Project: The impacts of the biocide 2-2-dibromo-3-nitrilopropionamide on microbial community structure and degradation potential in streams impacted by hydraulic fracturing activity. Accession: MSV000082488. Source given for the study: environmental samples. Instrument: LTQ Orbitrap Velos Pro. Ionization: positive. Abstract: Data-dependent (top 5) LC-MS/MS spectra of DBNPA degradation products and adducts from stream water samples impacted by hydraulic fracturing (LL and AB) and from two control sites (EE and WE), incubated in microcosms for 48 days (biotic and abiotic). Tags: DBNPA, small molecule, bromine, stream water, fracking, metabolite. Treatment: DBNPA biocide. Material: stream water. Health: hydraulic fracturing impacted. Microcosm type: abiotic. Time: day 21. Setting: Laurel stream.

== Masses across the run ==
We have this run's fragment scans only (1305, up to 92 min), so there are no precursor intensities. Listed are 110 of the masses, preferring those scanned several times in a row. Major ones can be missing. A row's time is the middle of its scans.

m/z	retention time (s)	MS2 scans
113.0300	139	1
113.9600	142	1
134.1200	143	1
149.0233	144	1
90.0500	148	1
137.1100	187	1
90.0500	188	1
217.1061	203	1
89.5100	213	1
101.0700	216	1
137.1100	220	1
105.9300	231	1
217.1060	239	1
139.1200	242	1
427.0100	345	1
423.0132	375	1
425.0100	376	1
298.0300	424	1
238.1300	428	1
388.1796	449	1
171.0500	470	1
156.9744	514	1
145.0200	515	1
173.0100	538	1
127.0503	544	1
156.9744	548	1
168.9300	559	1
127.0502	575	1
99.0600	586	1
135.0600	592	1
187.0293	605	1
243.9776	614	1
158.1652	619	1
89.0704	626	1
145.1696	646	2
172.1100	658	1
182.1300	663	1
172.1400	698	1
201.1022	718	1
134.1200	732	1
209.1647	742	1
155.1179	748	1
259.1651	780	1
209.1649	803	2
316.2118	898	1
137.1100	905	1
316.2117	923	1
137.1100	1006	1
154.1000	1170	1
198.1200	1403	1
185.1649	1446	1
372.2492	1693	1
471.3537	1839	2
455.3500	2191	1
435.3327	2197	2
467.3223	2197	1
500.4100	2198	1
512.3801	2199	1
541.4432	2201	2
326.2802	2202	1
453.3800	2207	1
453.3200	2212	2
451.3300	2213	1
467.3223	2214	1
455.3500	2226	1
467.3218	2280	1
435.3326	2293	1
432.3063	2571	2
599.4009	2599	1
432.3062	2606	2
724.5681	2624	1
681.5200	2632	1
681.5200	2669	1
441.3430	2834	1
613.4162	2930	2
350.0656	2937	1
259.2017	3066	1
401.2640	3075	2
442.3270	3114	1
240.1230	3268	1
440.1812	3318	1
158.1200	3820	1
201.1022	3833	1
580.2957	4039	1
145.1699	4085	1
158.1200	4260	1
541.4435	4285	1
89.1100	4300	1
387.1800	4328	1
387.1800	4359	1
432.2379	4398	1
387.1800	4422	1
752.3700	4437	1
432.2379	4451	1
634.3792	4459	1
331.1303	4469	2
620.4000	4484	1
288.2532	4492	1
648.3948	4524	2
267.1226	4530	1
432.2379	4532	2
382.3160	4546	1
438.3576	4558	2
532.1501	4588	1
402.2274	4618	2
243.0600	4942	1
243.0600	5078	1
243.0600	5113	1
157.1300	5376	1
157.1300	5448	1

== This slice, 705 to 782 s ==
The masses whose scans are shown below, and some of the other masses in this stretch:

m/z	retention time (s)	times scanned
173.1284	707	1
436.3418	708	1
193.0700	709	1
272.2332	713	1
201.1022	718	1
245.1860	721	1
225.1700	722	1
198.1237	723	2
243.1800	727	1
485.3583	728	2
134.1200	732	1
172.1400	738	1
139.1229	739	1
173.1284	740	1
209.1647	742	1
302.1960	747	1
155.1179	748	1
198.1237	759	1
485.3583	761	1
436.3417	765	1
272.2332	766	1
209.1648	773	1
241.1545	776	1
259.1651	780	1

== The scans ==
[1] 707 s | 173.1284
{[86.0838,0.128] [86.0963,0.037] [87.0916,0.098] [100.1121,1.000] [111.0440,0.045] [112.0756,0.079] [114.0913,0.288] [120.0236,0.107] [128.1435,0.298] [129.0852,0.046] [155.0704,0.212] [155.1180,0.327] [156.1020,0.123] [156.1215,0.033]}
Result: C8H17N2O2+; most likely C8H16N2O2 as [M+H]+. No structure assigned. This scan alone may not settle the call.
Fragment ions: 87.0916 = C4H11N2+; 100.1121 = C6H14N+; 112.0756 = C6H10NO+; 114.0913 = C6H12NO+; 155.1180 = C8H15N2O+; 156.1020 = C8H14NO2+

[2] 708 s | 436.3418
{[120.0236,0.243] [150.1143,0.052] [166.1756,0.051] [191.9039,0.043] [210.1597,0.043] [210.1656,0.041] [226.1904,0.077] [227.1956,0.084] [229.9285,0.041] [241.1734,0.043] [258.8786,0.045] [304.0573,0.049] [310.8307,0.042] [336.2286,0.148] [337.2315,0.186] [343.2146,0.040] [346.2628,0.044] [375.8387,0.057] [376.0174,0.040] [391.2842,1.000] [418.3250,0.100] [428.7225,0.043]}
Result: Best ion formula, uncertain: C26H46NO4+.
Fragment ions: 336.2286 = C20H32O4+•; 391.2842 = C24H39O4+

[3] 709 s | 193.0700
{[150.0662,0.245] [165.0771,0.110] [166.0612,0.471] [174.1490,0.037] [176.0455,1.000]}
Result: C8H9N4O2+; most likely C8H8N4O2 as [M+H]+. No structure assigned.
Fragment ions: 150.0662 = C7H8N3O+; 165.0771 = C7H9N4O+; 166.0612 = C7H8N3O2+; 176.0455 = C8H6N3O2+

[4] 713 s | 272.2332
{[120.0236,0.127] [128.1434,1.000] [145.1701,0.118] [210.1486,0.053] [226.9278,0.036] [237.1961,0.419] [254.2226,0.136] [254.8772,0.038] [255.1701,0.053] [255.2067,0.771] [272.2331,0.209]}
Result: Composition C14H30N3O2+; not identified further.
Fragment ions: 128.1434 = C8H18N+; 145.1701 = C8H21N2+; 237.1961 = C14H25N2O+; 254.2226 = C14H28N3O+; 255.2067 = C14H27N2O2+; 272.2331 = C14H30N3O2+ precursor

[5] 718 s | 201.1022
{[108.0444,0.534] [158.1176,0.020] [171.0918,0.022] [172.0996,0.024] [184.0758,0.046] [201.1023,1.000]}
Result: Tentatively 4,4`-Oxydianiline, Nc1ccc(Oc2ccc(N)cc2)cc1 or a related isomer (C12H12N2O, [M+H]+). Class: Benzene and substituted derivatives.
Candidates for C12H12N2O [M+H]+, with the chance of each: 4,4`-Oxydianiline, Nc1ccc(Oc2ccc(N)cc2)cc1, p=29%; none of these, p=71%
Fragment ions: 108.0444 = C6H6NO+; 171.0918 = C11H11N2+; 184.0758 = C12H10NO+; 201.1023 = C12H13N2O+ precursor

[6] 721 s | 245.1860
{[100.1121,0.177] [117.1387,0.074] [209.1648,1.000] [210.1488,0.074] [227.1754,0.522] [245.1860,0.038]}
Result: C12H25N2O3+; most likely C12H24N2O3 as [M+H]+. No structure assigned.
Candidates for C12H24N2O3 [M+H]+, with the chance of each: 6-(6-aminohexylamino)-6-oxohexanoic acid, NCCCCCCNC(=O)CCCCC(=O)O (in silico), p=14%; none of these, p=86%
Fragment ions: 100.1121 = C6H14N+; 117.1387 = C6H17N2+; 209.1648 = C12H21N2O+; 210.1488 = C12H20NO2+; 227.1754 = C12H23N2O2+; 245.1860 = C12H25N2O3+ precursor

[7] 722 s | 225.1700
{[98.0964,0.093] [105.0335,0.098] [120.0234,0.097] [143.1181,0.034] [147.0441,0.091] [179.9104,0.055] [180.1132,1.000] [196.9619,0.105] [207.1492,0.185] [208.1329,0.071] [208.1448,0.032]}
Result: Precursor loses C2H7N to 180.1132. By mass alone: 98.0964 C6H12N+. Formula candidates: C11H21N4O+ 0.41. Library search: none.

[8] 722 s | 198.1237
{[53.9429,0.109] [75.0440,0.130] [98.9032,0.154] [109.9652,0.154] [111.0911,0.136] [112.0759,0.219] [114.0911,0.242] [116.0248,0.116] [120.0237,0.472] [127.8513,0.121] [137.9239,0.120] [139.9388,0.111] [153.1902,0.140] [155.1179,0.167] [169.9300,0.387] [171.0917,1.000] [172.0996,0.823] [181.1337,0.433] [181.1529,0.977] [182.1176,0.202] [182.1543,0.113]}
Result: Composition C9H16N3O2+; not identified further. This scan alone may not settle the call. Much of the strong signal is not assigned to this ion.

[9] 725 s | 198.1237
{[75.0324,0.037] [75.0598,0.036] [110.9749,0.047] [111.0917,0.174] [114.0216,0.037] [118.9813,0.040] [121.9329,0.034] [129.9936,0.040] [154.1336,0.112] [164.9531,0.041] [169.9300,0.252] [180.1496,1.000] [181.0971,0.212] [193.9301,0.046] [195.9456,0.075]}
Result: Best ion formula, uncertain: C9H16N3O2+. Much of the strong signal is not assigned to this ion.

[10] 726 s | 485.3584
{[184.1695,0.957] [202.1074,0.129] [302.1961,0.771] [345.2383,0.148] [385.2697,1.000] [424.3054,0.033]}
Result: Formula candidates: C26H49N2O6+ 0.74. Top candidate: [M+H]+ of C26H48N2O6. Assuming C26H49N2O6+: assigned ions: 385.2697 C20H37N2O5+, 345.2383 C17H33N2O5+, 302.1961 C15H28NO5+, 202.1074 C9H16NO4+, 184.1695 C11H22NO+. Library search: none.

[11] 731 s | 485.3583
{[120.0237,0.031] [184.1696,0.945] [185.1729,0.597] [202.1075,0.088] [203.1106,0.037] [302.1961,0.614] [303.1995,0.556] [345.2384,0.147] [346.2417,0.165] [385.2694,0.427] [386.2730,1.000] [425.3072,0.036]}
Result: Best ion formula, uncertain: C26H49N2O6+. Much of the strong signal is not assigned to this ion.

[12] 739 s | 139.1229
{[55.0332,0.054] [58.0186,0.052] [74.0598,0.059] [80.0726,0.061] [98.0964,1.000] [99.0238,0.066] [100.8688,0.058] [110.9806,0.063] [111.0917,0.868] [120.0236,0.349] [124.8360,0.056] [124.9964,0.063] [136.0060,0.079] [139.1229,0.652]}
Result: Composition C8H15N2+; not identified further.
Fragment ions: 98.0964 = C6H12N+; 111.0917 = C6H11N2+; 139.1229 = C8H15N2+ precursor

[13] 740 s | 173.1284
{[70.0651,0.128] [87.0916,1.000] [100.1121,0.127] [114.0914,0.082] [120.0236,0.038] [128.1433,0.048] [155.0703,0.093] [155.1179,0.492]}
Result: C8H17N2O2+; most likely C8H16N2O2 as [M+H]+. No structure assigned.
Fragment ions: 70.0651 = C4H8N+; 87.0916 = C4H11N2+; 100.1121 = C6H14N+; 114.0914 = C6H12NO+; 155.1179 = C8H15N2O+

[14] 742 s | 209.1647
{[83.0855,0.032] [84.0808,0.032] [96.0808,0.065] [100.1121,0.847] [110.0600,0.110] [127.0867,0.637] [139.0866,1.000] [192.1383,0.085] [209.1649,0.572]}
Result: C12H21N2O+; most likely C12H20N2O as [M+H]+. No structure assigned.
Fragment ions: 96.0808 = C6H10N+; 100.1121 = C6H14N+; 110.0600 = C6H8NO+; 127.0867 = C6H11N2O+; 139.0866 = C7H11N2O+; 192.1383 = C12H18NO+; 209.1649 = C12H21N2O+ precursor

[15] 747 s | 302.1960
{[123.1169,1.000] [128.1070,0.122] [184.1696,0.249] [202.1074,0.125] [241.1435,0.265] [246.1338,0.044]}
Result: C15H28NO5+; most likely C15H27NO5 as [M+H]+. No structure assigned. Class: Fatty Acyls.
Candidates for C15H27NO5 [M+H]+, with the chance of each: CC1(C)CC(OC(=O)CCC(=O)O)CC(C)(C)N1CCO, p=15%; CC1(C)CC(O)CC(C)(C)N1CCOC(=O)CCC(=O)O, p=8%; CCON1C(C)(C)CC(OC(=O)CCC(=O)O)CC1(C)C, p=4%; CC(O)N1C(C)(C)CC(OC(=O)CCC(=O)O)CC1(C)C, p=4%; none of these, p=69%
Fragment ions: 123.1169 = C9H15+; 128.1070 = C7H14NO+; 184.1696 = C11H22NO+; 202.1074 = C9H16NO4+; 241.1435 = C13H21O4+; 246.1338 = C11H20NO5+

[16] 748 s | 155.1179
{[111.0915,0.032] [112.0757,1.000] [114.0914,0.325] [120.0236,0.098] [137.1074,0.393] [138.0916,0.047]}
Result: Composition C8H15N2O+; not identified further.
Fragment ions: 112.0757 = C6H10NO+; 114.0914 = C6H12NO+; 137.1074 = C8H13N2+; 138.0916 = C8H12NO+

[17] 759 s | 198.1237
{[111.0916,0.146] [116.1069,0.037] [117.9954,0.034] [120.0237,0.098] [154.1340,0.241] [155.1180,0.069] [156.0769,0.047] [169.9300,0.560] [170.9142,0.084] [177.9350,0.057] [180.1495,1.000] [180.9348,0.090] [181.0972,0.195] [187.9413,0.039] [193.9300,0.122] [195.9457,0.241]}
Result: Best ion formula, uncertain: C9H16N3O2+. Much of the strong signal is not assigned to this ion.

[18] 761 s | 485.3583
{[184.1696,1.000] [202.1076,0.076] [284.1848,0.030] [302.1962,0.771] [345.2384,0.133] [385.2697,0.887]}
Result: Formula candidates: C26H49N2O6+ 0.75. Top candidate: [M+H]+ of C26H48N2O6. Assuming C26H49N2O6+: fragments: 385.2697 C20H37N2O5+, 345.2384 C17H33N2O5+, 302.1962 C15H28NO5+, 202.1076 C9H16NO4+, 184.1696 C11H22NO+. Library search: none.

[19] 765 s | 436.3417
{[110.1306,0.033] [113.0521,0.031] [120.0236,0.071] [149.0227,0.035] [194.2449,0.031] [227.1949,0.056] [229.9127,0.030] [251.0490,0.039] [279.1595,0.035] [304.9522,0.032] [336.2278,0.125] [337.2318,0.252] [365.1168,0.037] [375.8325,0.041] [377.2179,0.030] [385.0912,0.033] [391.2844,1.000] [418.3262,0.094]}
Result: Best ion formula, uncertain: C26H46NO4+.
Fragment ions: 336.2278 = C20H32O4+•; 391.2844 = C24H39O4+

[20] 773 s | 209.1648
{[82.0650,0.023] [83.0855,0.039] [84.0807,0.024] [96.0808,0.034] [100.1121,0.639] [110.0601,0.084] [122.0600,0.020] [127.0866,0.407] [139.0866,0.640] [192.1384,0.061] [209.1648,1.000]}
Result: C12H21N2O+; most likely C12H20N2O as [M+H]+. No structure assigned.
Fragment ions: 83.0855 = C6H11+; 96.0808 = C6H10N+; 100.1121 = C6H14N+; 110.0601 = C6H8NO+; 127.0866 = C6H11N2O+; 139.0866 = C7H11N2O+; 192.1384 = C12H18NO+; 209.1648 = C12H21N2O+ precursor

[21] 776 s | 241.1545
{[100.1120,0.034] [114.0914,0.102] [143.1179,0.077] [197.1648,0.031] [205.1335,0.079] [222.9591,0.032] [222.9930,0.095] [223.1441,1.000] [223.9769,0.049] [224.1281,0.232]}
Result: C12H21N2O3+; most likely C12H20N2O3 as [M+H]+. No structure assigned.
Fragment ions: 114.0914 = C6H12NO+; 143.1179 = C7H15N2O+; 205.1335 = C12H17N2O+; 223.1441 = C12H19N2O2+; 224.1281 = C12H18NO3+

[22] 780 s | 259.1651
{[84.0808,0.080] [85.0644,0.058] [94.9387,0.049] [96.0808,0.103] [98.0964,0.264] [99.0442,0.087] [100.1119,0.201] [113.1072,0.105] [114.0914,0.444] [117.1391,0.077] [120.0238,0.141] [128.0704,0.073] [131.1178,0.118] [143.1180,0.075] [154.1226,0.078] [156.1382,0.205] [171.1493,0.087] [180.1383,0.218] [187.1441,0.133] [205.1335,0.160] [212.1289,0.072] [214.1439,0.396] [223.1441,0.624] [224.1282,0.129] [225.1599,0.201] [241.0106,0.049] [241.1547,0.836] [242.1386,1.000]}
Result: C12H23N2O4+; most likely C12H22N2O4 as [M+H]+. No structure assigned.
Fragment ions: 84.0808 = C5H10N+; 85.0644 = C5H9O+; 96.0808 = C6H10N+; 98.0964 = C6H12N+; 99.0442 = C5H7O2+; 100.1119 = C6H14N+; 113.1072 = C6H13N2+; 114.0914 = C6H12NO+; 117.1391 = C6H17N2+; 128.0704 = C6H10NO2+; 131.1178 = C6H15N2O+; 143.1180 = C7H15N2O+; 154.1226 = C9H16NO+; 156.1382 = C9H18NO+; 171.1493 = C9H19N2O+; 180.1383 = C11H18NO+; 187.1441 = C9H19N2O2+; 205.1335 = C12H17N2O+; 212.1289 = C11H18NO3+; 214.1439 = C11H20NO3+; 223.1441 = C12H19N2O2+; 224.1282 = C12H18NO3+; 241.1547 = C12H21N2O3+; 242.1386 = C12H20NO4+

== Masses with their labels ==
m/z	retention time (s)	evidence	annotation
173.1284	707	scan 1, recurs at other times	probably C8H16N2O2 [M+H]+ (perhaps background, or a peak's tail)
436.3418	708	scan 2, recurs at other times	tentatively C26H46NO4+ (perhaps background, or a peak's tail)
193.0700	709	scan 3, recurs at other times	probably C8H8N4O2 [M+H]+ (perhaps background, or a peak's tail)
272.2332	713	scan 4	C14H30N3O2+
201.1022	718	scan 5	tentatively 4,4`-Oxydianiline or an isomer, C12H12N2O [M+H]+, usually a lab contaminant
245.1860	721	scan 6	probably C12H24N2O3 [M+H]+
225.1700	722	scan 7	unknown
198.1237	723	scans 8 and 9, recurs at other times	probably C9H16N3O2+ (the spectrum may be mixed) (perhaps background, or a peak's tail)
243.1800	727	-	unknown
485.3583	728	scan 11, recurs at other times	tentatively C26H49N2O6+ (the spectrum may be mixed) (perhaps background, or a peak's tail)
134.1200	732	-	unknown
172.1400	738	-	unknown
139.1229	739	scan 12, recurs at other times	C8H15N2+ (perhaps background, or a peak's tail)
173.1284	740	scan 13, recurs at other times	probably C8H16N2O2 [M+H]+ (perhaps background, or a peak's tail)
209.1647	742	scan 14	probably C12H20N2O [M+H]+
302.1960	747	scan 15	probably C15H27NO5 [M+H]+
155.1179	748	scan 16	C8H15N2O+
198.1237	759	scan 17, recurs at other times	tentatively C9H16N3O2+ (the spectrum may be mixed) (perhaps background, or a peak's tail)
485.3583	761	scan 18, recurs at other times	unknown (perhaps background, or a peak's tail)
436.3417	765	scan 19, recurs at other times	tentatively C26H46NO4+ (perhaps background, or a peak's tail)
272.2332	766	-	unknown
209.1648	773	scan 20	probably C12H20N2O [M+H]+
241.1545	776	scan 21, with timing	probably [M+H-H2O]+ of the molecule that gives 259.1651 (C12H22N2O4)
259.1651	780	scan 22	probably C12H22N2O4 [M+H]+

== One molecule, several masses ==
- At 780 s, 2 masses probably come from one molecule, C12H22N2O4: 259.1651 [M+H]+ and 241.1545 [M+H-H2O]+.